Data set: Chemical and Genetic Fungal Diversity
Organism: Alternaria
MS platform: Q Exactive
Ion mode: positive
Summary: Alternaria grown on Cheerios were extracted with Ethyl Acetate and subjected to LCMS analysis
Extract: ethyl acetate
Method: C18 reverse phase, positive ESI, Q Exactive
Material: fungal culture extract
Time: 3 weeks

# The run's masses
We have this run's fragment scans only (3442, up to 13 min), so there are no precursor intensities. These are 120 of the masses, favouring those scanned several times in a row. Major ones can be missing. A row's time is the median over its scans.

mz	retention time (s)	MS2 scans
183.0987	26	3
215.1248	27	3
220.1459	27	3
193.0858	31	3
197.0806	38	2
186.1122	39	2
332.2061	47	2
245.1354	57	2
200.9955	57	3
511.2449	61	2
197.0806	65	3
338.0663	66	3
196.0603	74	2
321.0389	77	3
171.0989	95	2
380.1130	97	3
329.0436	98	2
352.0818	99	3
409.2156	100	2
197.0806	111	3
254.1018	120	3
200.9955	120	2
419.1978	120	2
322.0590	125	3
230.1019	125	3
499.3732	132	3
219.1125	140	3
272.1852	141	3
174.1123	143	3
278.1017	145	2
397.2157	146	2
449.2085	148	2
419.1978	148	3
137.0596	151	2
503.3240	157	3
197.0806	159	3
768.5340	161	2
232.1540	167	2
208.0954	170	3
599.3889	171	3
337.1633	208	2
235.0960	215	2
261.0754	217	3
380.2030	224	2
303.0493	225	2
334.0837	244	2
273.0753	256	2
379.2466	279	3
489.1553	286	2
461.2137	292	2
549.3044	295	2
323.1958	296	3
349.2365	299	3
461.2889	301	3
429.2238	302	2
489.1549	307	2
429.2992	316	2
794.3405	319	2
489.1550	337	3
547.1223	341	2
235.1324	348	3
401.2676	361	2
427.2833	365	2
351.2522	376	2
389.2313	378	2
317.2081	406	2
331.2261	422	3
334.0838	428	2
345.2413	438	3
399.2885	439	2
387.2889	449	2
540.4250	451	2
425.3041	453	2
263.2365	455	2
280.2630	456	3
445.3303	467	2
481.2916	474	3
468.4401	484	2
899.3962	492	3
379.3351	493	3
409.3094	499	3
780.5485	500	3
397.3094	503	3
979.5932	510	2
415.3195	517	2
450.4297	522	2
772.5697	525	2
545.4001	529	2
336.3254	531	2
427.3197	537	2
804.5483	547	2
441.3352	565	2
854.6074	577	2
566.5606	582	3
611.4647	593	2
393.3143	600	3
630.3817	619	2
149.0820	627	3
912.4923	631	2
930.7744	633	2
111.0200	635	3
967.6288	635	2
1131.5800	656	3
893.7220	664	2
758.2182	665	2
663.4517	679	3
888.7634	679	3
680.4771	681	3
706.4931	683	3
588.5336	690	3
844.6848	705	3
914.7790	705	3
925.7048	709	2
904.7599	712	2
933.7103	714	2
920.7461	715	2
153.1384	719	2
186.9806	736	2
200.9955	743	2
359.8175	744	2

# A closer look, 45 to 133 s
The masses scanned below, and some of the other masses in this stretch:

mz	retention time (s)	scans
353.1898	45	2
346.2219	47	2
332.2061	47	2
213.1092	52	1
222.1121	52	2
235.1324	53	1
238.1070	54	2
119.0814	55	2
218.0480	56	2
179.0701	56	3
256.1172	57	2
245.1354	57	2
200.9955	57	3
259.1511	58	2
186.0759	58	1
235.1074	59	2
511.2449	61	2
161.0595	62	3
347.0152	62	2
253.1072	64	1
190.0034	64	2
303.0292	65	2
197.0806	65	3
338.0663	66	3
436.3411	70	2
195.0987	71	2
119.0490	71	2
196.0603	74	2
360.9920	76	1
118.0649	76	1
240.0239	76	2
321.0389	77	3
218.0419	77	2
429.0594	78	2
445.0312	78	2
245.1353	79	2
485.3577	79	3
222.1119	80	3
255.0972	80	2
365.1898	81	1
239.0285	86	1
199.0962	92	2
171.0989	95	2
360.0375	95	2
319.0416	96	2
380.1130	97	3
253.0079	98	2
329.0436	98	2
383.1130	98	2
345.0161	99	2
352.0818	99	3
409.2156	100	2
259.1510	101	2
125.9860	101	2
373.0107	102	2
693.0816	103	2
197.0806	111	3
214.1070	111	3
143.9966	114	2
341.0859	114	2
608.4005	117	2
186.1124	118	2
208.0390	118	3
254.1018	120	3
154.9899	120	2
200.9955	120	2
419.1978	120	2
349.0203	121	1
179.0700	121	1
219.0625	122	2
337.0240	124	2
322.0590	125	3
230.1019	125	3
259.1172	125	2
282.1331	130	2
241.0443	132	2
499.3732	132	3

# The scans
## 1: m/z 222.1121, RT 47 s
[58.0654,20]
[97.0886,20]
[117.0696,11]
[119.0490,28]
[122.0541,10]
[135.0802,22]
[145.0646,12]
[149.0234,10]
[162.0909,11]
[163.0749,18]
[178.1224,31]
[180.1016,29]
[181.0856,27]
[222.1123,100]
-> Ion formula C12H16NO3+; adduct and structure open.

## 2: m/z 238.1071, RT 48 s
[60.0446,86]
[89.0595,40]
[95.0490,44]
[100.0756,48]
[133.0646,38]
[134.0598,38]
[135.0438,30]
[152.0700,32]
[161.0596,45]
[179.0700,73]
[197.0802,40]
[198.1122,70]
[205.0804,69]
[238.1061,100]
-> Ion formula C12H16NO4+; adduct and structure open.

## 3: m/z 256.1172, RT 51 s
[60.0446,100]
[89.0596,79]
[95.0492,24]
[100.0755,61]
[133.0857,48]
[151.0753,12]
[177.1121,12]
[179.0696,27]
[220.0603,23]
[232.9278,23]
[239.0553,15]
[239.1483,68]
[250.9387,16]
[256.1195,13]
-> Ion formula C12H18NO5+; adduct and structure open. A better scan would help confirm this.

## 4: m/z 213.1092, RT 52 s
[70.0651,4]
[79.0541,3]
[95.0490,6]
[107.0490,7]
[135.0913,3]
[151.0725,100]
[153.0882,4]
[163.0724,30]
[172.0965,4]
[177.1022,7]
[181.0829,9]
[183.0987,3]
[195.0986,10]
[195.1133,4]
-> Ion formula probably C9H18NaO4+. Another ion of the same compound would help confirm this.

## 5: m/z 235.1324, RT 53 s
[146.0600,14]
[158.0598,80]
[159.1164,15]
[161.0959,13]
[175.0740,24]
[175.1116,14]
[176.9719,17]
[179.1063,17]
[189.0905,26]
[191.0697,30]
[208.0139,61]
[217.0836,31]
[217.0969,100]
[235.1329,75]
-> Ion formula probably C14H19O3+.

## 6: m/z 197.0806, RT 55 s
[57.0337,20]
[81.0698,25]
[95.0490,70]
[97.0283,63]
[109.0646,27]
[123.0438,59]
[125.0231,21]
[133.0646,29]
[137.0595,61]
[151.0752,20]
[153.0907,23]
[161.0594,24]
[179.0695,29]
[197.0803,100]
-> Ion formula C10H13O4+; adduct and structure open.

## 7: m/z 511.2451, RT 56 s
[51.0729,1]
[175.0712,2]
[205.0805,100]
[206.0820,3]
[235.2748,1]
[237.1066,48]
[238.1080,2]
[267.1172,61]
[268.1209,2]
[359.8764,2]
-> Ion formula probably C16H32N12NaO6+. Another ion of the same compound would help confirm this.

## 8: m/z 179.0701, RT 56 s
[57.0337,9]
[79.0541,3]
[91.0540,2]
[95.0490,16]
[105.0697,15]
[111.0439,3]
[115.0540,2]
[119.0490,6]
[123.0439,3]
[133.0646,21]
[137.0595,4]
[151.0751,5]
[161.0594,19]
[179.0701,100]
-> Ion formula C10H11O3+; adduct and structure open.

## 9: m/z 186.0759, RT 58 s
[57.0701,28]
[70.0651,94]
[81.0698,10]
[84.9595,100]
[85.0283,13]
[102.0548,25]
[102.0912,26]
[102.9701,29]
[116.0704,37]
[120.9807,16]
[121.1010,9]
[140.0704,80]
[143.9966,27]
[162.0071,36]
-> Likely formula C8H11NO4 ([M+H]+, ion C8H12NO4+). Likely class: Carboxylic acids and derivatives.

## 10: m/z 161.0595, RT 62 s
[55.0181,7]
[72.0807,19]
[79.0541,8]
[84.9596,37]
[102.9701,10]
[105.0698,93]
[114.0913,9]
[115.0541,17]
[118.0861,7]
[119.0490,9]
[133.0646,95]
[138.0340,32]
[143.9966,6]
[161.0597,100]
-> Ion formula C10H9O2+; adduct and structure open.

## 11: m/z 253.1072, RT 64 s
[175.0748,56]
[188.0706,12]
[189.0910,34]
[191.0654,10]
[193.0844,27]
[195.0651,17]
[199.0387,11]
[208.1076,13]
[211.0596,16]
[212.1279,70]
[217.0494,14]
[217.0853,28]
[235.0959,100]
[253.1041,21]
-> Likely formula C13H16O5 ([M+H]+, ion C13H17O5+).

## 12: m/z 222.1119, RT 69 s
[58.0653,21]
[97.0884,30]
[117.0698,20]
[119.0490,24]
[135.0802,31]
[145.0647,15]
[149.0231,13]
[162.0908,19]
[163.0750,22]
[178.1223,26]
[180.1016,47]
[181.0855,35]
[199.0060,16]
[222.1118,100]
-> Ion formula C12H16NO3+; adduct and structure open.

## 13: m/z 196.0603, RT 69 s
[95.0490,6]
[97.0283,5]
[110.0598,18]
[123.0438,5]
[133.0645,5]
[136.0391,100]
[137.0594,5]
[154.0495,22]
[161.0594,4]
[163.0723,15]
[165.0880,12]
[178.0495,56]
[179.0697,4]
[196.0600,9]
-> Likely formula C9H9NO4 ([M+H]+, ion C9H10NO4+).

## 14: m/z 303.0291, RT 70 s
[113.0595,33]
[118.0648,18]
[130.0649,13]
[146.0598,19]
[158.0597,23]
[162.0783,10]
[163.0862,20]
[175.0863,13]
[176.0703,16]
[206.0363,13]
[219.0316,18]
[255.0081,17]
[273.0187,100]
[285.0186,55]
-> Likely formula C12H12Cl2N2O3 ([M+H]+, ion C12H13Cl2N2O3+).

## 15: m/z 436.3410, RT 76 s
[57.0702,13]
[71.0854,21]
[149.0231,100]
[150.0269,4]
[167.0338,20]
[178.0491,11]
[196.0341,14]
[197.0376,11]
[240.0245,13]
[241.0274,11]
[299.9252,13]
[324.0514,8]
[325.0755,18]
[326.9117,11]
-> Ion formula C26H46NO4+; adduct and structure open. Likely class: Benzene and substituted derivatives.
Ranked candidates for C26H42O4 [M+NH4]+: Diisononyl phthalate, CC(C)CCCCCCOC(=O)c1ccccc1C(=O)OCCCCCCC(C)C 35%; Dinonyl phthalate, CCCCCCCCCOC(=O)c1ccccc1C(=O)OCCCCCCCCC 5%; none of these 60%

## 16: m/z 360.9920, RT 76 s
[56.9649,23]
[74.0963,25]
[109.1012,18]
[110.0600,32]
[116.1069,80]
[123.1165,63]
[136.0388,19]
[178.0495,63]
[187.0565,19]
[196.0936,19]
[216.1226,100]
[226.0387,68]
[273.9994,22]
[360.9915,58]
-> Fragments with one fitting formula: 123.1165 C9H15+, 116.1069 C6H14NO+, 110.0600 C6H8NO+, 109.1012 C8H13+, 74.0963 C4H12N+.

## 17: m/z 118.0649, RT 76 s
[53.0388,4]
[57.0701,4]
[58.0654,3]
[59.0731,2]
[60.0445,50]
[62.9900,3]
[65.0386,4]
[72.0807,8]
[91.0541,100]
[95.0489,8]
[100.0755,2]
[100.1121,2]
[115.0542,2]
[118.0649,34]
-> Ion formula C8H8N+; adduct and structure open.

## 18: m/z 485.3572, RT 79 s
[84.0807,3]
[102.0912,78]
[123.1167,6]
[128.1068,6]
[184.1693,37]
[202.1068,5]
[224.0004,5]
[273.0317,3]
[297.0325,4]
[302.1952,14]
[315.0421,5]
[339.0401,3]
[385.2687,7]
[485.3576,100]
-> Likely formula C26H48N2O6 ([M+H]+, ion C26H49N2O6+).
Ranked candidates for C26H48N2O6 [M+H]+: CC1(C)CC(OC(=O)CCC(=O)OC2CC(C)(C)N(CCO)C(C)(C)C2)CC(C)(C)N1CCO 49%; CCON1C(C)(C)CC(OC(=O)CCC(=O)OC2CC(C)(C)N(OCC)C(C)(C)C2)CC1(C)C 5%; none of these 46%

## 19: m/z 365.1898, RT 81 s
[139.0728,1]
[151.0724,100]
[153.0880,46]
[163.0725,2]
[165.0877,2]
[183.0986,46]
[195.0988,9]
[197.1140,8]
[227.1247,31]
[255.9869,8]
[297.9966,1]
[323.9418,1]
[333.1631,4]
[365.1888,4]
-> No annotation.

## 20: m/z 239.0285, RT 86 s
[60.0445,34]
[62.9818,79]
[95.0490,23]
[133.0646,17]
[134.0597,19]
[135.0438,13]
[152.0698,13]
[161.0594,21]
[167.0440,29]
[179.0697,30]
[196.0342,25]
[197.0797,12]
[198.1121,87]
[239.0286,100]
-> Fragments with one fitting formula: 60.0445 C2H6NO+.

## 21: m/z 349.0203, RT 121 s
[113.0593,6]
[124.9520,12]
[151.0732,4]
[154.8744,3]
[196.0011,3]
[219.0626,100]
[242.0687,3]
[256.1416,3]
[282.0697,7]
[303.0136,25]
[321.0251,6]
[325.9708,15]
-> Ranked ion formulas (unconfirmed): C10H16NaO8P2+ 0.08. Fragments with one fitting formula: 113.0593 C6H9O2+.

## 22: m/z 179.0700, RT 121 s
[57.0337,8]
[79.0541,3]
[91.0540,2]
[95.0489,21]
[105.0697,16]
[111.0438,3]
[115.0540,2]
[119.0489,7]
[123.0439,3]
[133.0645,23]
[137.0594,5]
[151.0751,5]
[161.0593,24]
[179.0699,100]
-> Ion formula C10H11O3+; adduct and structure open.

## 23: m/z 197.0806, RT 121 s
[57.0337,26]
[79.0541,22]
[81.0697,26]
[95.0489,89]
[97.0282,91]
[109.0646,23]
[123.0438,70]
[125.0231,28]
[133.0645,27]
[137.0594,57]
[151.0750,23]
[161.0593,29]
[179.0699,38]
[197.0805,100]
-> Ion formula C10H13O4+; adduct and structure open.

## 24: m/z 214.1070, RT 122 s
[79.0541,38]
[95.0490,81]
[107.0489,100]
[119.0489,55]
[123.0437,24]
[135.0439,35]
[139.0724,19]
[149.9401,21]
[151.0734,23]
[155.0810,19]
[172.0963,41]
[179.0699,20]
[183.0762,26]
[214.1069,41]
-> Ion formula C10H16NO4+; adduct and structure open.

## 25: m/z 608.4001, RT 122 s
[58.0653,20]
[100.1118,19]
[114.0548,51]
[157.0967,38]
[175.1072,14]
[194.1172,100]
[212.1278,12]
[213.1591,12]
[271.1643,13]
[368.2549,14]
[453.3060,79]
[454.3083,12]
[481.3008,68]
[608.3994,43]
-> Likely formula C31H53N5O7 ([M+H]+, ion C31H54N5O7+).
Ranked candidates for C31H53N5O7 [M+H]+: CCC(C)C1NC(=O)C2CCCN2C(=O)C(C(C)CC)OC(=O)CCNC(=O)C(C)N(C)C(=O)C(C(C)CC)N(C)C1=O 7%; CCC(C)C1N=C(O)C2CCCN2C(=O)C(CC(C)C)OC(=O)CCN=C(O)C(C)N(C)C(=O)C(C(C)CC)N(C)C1=O 6%; none of these 87%

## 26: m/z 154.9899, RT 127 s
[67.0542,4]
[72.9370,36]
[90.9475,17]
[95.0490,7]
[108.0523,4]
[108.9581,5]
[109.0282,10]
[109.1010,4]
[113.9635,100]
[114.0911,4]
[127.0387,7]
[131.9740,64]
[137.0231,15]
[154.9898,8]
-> Reads as inorganic or metal-containing ion.

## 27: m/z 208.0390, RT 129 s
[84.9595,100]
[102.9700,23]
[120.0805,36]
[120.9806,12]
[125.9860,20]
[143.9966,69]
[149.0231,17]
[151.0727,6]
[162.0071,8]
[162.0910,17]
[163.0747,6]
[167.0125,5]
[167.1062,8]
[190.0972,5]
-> Reads as inorganic or metal-containing ion. A better scan would help confirm this.

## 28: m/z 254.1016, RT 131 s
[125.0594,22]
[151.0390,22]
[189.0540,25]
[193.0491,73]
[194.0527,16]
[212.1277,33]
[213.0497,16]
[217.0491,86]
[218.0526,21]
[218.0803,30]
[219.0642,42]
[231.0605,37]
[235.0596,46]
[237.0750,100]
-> Ion formula C12H16NO5+; adduct and structure open.

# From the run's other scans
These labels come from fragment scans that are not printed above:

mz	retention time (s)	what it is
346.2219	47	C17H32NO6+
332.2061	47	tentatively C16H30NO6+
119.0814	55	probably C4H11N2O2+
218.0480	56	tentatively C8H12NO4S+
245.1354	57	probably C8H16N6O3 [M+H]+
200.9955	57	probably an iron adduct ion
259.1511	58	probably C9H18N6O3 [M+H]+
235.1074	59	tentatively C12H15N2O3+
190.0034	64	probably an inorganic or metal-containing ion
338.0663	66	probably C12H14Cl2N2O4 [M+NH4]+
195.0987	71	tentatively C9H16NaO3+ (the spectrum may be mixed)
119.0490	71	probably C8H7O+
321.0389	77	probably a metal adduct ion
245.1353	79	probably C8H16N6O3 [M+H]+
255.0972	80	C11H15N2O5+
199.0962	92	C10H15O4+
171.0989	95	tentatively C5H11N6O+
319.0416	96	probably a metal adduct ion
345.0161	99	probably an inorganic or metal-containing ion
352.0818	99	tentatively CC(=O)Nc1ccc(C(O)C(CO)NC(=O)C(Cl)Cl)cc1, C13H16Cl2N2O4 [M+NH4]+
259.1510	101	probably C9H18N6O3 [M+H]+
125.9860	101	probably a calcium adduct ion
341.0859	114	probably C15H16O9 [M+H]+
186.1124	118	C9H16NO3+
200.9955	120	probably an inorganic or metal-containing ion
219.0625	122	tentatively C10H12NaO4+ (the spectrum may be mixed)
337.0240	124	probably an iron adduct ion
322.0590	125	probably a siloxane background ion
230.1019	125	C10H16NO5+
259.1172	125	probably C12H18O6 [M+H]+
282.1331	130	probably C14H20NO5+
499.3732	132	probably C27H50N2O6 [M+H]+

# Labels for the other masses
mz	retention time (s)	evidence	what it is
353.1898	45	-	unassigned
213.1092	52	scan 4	tentatively C9H18NaO4+
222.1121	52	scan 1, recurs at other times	C12H16NO3+ (perhaps background, or a peak's tail)
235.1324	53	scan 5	tentatively C14H19O3+
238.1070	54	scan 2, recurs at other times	C12H16NO4+ (perhaps background, or a peak's tail)
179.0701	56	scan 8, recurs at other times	C10H11O3+ (perhaps background, or a peak's tail)
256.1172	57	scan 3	probably C12H18NO5+
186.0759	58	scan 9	probably C8H11NO4 [M+H]+
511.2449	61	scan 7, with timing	probably [2M+Na]+ of the molecule that gives 245.1354 (C8H16N6O3)
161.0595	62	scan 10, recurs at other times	C10H9O2+ (perhaps background, or a peak's tail)
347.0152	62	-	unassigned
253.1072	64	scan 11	probably C13H16O5 [M+H]+
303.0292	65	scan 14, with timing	probably [M+H-H2O]+ of the molecule that gives 338.0663 (C12H14Cl2N2O4)
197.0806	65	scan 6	C10H13O4+
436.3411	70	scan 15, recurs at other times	C26H46NO4+ (perhaps background, or a peak's tail)
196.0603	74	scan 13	probably C9H9NO4 [M+H]+
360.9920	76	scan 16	unassigned
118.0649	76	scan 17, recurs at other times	C8H8N+ (perhaps background, or a peak's tail)
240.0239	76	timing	probably [M+2Na-H]+ of the molecule that gives 196.0603 (C9H9NO4)
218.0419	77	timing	probably [M+Na]+ of the molecule that gives 196.0603 (C9H9NO4)
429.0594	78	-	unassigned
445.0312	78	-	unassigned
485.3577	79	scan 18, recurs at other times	probably C26H48N2O6 [M+H]+ (perhaps background, or a peak's tail)
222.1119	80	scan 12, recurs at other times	C12H16NO3+ (perhaps background, or a peak's tail)
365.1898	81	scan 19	unassigned
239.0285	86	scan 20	unassigned
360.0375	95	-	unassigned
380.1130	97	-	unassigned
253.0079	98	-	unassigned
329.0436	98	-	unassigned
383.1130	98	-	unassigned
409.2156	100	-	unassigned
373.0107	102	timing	probably [M+K]+ of the molecule that gives 352.0818 (tentatively CC(=O)Nc1ccc(C(O)C(CO)NC(=O)C(Cl)Cl)cc1)
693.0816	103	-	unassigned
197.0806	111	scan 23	C10H13O4+
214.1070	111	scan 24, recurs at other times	C10H16NO4+ (perhaps background, or a peak's tail)
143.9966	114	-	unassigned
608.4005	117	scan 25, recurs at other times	probably C31H53N5O7 [M+H]+ (perhaps background, or a peak's tail)
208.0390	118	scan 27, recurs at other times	probably an inorganic or metal-containing ion (perhaps background, or a peak's tail)
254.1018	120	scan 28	C12H16NO5+
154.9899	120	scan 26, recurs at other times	probably an inorganic or metal-containing ion (perhaps background, or a peak's tail)
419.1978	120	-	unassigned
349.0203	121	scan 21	unassigned
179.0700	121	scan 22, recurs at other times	C10H11O3+ (perhaps background, or a peak's tail)
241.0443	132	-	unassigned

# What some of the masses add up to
- At 57 s, 2 masses probably come from one molecule, C8H16N6O3: 245.1354 [M+H]+ and 511.2449 [2M+Na]+.
- At 66 s, 2 masses probably come from one molecule, C12H14Cl2N2O4: 338.0663 [M+NH4]+ and 303.0292 [M+H-H2O]+.
- At 74 s, 3 masses probably come from one molecule, C9H9NO4: 196.0603 [M+H]+, 218.0419 [M+Na]+ and 240.0239 [M+2Na-H]+.
- At 99 s, 2 masses probably come from one molecule, tentatively CC(=O)Nc1ccc(C(O)C(CO)NC(=O)C(Cl)Cl)cc1 (C13H16Cl2N2O4): 352.0818 [M+NH4]+ and 373.0107 [M+K]+.